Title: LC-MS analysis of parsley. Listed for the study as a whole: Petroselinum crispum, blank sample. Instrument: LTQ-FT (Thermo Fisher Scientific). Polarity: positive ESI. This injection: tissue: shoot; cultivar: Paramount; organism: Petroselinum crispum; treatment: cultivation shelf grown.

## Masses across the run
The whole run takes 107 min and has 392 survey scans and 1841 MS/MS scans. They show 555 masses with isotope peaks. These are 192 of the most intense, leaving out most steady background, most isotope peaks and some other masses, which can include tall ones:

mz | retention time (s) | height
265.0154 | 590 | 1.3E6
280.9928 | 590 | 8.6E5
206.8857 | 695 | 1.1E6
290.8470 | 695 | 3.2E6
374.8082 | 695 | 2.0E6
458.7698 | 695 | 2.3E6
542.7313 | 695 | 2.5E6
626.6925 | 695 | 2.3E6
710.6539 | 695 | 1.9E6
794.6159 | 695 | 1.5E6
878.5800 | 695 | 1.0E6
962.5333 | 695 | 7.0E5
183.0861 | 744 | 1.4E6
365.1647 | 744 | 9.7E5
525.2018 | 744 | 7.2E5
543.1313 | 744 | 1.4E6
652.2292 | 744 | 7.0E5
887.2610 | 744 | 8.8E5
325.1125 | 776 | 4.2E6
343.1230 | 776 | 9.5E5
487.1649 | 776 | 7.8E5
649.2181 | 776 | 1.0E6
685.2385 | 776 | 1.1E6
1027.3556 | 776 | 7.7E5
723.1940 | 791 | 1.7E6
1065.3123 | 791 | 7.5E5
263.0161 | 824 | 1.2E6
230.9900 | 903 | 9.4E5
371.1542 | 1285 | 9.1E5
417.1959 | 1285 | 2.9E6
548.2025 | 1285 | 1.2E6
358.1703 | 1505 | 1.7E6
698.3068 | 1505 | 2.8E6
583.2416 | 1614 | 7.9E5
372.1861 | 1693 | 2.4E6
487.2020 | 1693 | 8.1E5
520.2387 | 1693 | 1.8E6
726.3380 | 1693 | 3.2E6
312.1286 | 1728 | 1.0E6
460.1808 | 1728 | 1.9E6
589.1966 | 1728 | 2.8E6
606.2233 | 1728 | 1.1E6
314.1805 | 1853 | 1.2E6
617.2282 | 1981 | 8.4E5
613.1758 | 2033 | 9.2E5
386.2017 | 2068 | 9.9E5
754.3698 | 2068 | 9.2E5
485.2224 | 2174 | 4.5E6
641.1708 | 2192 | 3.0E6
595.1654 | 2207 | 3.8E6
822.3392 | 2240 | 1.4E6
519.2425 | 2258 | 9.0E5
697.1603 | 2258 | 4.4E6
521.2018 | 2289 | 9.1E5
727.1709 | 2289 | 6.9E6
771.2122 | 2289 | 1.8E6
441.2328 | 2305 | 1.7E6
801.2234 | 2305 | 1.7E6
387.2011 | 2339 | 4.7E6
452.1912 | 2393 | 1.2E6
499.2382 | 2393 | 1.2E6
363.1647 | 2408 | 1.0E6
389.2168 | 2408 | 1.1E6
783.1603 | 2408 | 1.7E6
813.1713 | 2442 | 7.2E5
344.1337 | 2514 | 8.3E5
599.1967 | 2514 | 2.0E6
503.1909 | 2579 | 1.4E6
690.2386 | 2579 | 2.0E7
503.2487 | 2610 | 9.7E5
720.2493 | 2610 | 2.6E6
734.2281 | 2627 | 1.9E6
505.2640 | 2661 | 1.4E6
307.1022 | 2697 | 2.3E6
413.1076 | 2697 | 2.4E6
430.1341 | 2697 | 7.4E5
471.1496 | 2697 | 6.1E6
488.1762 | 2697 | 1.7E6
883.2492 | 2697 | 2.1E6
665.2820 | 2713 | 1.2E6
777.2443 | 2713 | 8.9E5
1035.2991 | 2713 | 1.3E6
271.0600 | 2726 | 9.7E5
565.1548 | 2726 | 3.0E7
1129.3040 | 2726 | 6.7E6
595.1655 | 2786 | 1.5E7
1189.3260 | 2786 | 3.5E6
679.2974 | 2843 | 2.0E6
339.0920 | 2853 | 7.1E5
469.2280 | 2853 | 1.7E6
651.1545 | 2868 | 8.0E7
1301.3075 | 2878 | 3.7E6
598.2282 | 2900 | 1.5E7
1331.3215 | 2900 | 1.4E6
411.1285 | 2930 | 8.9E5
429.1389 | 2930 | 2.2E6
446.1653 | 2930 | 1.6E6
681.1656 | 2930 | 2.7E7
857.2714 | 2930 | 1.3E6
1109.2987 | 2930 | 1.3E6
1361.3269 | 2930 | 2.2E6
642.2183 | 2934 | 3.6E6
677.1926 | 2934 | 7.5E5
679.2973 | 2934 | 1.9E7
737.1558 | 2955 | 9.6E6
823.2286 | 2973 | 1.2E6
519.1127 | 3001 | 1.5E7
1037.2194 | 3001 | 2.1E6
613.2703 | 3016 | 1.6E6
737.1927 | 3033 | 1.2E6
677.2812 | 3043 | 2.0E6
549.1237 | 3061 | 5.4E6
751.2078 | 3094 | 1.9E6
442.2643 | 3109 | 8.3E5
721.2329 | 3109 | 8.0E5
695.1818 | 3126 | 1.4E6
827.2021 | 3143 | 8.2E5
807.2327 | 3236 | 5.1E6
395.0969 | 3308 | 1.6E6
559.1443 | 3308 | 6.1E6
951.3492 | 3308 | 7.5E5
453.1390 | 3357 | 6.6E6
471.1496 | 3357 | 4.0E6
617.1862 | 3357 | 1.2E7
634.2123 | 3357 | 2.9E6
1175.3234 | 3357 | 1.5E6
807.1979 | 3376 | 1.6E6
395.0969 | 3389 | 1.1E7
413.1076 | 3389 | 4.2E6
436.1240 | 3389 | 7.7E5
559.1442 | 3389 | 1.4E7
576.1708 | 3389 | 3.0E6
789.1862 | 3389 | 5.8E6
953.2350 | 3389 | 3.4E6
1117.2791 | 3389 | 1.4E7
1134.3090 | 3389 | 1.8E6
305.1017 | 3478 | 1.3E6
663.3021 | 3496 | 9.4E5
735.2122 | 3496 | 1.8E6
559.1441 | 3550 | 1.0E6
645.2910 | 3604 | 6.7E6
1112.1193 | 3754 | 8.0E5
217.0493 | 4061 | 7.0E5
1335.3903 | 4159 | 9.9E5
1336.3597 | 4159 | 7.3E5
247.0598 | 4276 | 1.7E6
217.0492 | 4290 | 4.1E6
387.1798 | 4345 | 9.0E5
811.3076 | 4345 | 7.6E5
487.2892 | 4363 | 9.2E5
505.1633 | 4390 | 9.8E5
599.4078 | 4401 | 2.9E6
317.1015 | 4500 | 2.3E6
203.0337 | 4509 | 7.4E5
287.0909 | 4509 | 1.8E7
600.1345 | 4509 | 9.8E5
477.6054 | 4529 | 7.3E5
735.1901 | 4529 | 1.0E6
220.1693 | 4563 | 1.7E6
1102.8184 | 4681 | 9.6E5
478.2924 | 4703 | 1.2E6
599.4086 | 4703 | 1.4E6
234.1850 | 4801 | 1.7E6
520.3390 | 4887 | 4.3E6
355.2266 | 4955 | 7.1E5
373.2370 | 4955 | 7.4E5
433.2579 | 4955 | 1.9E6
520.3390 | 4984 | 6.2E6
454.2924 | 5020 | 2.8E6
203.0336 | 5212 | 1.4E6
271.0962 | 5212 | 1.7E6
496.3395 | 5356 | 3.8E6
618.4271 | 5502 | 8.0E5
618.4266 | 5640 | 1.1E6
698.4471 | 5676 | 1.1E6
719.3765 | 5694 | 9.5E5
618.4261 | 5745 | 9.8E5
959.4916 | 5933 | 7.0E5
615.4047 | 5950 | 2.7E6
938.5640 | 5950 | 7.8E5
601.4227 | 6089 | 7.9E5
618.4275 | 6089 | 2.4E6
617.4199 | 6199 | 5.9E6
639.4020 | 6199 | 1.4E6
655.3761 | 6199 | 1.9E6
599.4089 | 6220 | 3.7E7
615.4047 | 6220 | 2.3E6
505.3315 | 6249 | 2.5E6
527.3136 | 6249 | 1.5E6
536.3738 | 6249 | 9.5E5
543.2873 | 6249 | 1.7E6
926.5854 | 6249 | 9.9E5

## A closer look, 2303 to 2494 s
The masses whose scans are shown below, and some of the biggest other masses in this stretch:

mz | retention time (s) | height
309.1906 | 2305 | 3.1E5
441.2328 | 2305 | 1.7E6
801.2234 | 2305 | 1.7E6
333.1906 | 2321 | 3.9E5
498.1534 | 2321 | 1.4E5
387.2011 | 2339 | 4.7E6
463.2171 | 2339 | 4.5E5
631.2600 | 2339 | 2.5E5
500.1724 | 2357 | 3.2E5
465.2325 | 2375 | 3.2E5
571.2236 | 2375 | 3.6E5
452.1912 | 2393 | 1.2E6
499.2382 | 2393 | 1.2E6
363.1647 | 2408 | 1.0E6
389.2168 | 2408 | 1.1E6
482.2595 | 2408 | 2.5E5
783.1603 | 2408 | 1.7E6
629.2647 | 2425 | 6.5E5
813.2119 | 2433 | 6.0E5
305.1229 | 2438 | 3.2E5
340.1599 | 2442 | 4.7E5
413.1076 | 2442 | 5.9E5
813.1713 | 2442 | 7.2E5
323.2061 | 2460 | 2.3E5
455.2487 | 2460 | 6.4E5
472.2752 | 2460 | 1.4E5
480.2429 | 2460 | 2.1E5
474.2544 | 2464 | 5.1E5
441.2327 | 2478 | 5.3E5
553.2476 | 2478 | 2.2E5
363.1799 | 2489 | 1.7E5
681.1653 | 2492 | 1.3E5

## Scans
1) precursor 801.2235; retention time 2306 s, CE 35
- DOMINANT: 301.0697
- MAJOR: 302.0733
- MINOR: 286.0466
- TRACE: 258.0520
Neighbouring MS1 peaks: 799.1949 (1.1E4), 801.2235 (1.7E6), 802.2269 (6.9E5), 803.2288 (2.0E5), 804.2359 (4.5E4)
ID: Ion C38H41O19+, likely [M]+ of C38H41O19; structure open.
Candidates for C38H41O19 [M]+, with the chance of each: COc1cc(C=CC(=O)OCC2OC(Oc3cc4c(OC5OC(CO)C(O)C(O)C5O)cc(O)cc4[o+]c3-c3ccc(O)c(OC)c3)C(O)C(O)C2O)ccc1O (in silico), p=0.08; COc1cc(C=CC(=O)OCC2OC(OCC3OC(Oc4cc5c(O)cc(O)cc5[o+]c4-c4ccc(O)c(OC)c4)C(O)C(O)C3O)C(O)C(O)C2O)ccc1O (in silico), p=0.03; not listed, p=0.89

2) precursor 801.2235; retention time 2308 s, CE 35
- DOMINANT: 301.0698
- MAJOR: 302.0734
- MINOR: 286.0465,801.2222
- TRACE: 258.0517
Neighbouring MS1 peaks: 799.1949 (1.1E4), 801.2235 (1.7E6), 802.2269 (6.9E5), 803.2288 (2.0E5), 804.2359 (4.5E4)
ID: Ion C38H41O19+, likely [M]+ of C38H41O19; structure open.
Candidates for C38H41O19 [M]+, with the chance of each: COc1cc(C=CC(=O)OCC2OC(Oc3cc4c(OC5OC(CO)C(O)C(O)C5O)cc(O)cc4[o+]c3-c3ccc(O)c(OC)c3)C(O)C(O)C2O)ccc1O (in silico), p=0.08; COc1cc(C=CC(=O)OCC2OC(OCC3OC(Oc4cc5c(O)cc(O)cc5[o+]c4-c4ccc(O)c(OC)c4)C(O)C(O)C3O)C(O)C(O)C2O)ccc1O (in silico), p=0.03; not listed, p=0.89

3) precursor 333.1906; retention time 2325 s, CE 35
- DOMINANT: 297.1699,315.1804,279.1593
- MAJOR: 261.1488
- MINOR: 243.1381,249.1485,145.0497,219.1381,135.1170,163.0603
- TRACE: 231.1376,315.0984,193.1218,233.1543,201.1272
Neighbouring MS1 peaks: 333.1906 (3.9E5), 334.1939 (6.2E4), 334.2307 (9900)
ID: Assigned product ions: 315.1804 C16H27O6+, 297.1699 C16H25O5+. Ion C16H29O7+, likely [M+H]+ of C16H28O7; structure open.

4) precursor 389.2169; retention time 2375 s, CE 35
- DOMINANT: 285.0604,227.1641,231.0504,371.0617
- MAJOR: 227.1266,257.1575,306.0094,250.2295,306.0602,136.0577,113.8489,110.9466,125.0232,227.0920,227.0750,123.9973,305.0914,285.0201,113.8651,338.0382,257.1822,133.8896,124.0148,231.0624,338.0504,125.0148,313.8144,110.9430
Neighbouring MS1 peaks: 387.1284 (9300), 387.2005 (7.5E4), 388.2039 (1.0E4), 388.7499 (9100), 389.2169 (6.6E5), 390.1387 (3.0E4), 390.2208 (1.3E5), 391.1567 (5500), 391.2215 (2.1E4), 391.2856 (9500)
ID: Precursor loses C6H10O5 to 227.1641. No confident formula. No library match.

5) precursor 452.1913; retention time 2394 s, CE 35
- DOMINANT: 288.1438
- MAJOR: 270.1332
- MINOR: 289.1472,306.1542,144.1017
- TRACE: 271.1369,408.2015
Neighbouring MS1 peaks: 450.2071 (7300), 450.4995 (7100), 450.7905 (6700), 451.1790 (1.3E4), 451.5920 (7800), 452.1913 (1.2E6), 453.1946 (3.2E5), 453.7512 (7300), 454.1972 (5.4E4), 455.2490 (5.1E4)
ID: Formula only (level 4): ion C22H30NO9+; adduct uncertain.

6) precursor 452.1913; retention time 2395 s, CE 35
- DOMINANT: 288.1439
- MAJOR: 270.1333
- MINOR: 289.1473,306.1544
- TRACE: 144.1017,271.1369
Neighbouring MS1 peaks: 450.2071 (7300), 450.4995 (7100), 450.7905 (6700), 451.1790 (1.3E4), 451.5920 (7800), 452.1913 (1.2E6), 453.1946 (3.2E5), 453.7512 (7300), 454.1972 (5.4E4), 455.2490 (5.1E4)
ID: Formula only (level 4): ion C22H30NO9+; adduct uncertain.

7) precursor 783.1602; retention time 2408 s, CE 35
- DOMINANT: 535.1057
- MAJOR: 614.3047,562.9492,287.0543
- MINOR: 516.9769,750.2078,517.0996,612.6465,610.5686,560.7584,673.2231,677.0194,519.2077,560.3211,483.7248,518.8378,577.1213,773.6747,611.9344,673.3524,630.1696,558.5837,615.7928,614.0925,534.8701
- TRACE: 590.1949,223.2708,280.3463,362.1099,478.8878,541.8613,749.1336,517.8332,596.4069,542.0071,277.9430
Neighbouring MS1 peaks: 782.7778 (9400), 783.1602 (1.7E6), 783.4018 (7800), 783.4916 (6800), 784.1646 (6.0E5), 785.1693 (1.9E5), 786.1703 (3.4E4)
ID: Ion formula probably C33H35O22+.

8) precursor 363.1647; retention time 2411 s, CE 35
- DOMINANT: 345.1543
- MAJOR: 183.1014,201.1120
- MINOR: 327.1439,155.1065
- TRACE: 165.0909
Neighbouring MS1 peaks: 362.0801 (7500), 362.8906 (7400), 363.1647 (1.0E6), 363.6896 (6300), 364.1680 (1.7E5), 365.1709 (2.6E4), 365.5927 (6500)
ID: Ion formula probably C16H27O9+.

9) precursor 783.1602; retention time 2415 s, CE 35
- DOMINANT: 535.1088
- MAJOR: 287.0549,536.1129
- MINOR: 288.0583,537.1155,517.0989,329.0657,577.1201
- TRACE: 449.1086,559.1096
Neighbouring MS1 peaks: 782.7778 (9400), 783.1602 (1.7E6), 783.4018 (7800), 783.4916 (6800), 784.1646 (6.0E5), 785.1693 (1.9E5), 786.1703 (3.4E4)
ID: Ion C33H35O22+, likely [M+H]+ of C33H34O22; structure open.
Candidates, with the chance of each: O=C(O)CC(=O)OCC1OC(Oc2cc(O)c3c(=O)cc(-c4ccc(O)c(OC5OC(COC(=O)CC(=O)O)C(O)C(O)C5O)c4)oc3c2)C(O)C(O)C1O as [M+H]+ (in silico), p=0.10; O=C(O)CC(=O)OCC1OC(Oc2cc3c(OC4OC(COC(=O)CC(=O)O)C(O)C(O)C4O)cc(O)cc3[o+]c2-c2ccc(O)c(O)c2)C(O)C(O)C1O as [M]+, p=0.08; not listed, p=0.82

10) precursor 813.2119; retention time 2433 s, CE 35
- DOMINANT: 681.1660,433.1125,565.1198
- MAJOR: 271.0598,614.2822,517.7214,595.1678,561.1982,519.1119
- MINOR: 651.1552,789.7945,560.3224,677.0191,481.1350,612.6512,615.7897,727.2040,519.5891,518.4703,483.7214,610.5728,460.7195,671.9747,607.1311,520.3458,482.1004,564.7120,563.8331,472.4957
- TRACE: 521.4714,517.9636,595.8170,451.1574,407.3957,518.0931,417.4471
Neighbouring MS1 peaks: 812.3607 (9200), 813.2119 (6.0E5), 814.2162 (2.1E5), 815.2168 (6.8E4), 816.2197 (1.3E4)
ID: Ion C35H41O22+, likely [M+H]+ of C35H40O22; structure open. This scan alone may not settle the call.

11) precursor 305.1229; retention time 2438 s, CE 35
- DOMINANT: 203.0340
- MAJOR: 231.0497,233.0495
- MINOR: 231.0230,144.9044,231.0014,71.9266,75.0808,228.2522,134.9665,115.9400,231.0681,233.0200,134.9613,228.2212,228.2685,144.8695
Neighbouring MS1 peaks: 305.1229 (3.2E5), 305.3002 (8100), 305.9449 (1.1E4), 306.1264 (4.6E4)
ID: Candidate ion formulas, none certain: C13H21O8+ 0.35. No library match.

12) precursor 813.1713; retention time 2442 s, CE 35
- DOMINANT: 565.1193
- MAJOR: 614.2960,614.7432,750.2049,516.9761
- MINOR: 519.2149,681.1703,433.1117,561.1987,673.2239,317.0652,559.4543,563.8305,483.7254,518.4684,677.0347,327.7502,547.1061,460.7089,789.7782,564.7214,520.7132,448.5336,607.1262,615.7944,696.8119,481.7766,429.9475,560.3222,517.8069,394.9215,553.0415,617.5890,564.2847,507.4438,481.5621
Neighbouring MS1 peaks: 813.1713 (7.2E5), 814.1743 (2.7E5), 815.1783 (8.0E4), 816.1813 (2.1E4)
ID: Ion formula probably C34H37O23+.

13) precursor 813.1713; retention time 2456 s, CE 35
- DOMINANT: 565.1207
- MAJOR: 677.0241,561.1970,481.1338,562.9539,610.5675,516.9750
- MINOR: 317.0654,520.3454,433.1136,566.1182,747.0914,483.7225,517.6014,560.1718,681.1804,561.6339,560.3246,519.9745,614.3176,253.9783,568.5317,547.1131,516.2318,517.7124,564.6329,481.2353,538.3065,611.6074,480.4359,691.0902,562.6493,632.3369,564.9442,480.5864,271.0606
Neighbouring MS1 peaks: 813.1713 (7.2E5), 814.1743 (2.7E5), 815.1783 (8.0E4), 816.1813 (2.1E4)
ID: Fragment formulas: 565.1207 C25H25O15+, 561.1970 C28H33O12+, 516.9750 C17H9O19+, 481.1338 C22H25O12+. Ion formula probably C34H37O23+.

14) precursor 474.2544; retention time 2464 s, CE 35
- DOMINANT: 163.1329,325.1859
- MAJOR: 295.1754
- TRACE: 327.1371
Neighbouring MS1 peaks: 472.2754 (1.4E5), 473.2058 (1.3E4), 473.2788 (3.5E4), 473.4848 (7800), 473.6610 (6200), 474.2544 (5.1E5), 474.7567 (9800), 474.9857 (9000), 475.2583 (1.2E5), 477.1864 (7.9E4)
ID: Candidate ion formulas, none certain: C19H40NO12+ 0.81. Top candidate: [M+NH4]+ of C19H36O12. Assuming C19H40NO12+: fragments: 325.1859 C14H29O8+, 295.1754 C13H27O7+, 163.1329 C8H19O3+. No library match.

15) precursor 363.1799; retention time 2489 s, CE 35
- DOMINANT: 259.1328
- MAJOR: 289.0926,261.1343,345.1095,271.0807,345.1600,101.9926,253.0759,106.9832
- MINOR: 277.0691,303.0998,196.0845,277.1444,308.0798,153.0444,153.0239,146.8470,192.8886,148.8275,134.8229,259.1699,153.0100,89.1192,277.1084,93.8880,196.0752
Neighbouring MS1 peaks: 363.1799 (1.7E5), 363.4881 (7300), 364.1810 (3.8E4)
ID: Assigned product ions: 261.1343 C12H21O6+, 259.1328 C16H19O3+. The ion is C20H27O6+. Some main peaks are unassigned, so the spectrum may be mixed.

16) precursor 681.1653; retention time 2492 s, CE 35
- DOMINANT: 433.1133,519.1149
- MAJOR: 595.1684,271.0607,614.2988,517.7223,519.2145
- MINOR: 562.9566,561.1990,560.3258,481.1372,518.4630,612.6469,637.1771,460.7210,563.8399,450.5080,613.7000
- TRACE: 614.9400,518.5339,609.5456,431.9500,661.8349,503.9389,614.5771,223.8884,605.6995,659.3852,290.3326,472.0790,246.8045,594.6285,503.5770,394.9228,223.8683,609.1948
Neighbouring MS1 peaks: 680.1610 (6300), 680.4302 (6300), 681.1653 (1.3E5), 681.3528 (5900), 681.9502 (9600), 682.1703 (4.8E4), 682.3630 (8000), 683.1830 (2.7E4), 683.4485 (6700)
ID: Precursor loses C6H10O5 to 519.1149. Ion C30H33O18+, likely [M+H]+ of C30H32O18; structure open.

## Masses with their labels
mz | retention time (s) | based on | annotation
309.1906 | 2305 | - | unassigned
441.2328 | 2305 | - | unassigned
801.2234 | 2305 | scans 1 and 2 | probably C38H41O19 [M]+
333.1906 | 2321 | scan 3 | probably C16H28O7 [M+H]+
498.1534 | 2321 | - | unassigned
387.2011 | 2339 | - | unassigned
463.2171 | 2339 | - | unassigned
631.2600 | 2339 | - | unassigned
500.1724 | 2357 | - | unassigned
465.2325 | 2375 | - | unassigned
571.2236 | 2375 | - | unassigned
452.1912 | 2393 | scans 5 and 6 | C22H30NO9+
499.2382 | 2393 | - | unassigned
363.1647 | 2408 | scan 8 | tentatively C16H27O9+
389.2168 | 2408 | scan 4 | unassigned
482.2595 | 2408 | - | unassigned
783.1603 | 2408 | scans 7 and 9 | probably C33H34O22 [M+H]+
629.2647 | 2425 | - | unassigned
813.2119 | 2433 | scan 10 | probably C35H40O22 [M+H]+
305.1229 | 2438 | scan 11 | unassigned
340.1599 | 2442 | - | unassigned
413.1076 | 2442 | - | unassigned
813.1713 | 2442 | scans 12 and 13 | tentatively C34H37O23+
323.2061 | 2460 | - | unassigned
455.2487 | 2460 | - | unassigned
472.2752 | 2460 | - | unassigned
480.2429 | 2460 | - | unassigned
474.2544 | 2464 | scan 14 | unassigned
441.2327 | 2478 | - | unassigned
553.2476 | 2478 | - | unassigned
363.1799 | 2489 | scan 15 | probably C20H27O6+ (the spectrum may be mixed)
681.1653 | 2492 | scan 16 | probably C30H32O18 [M+H]+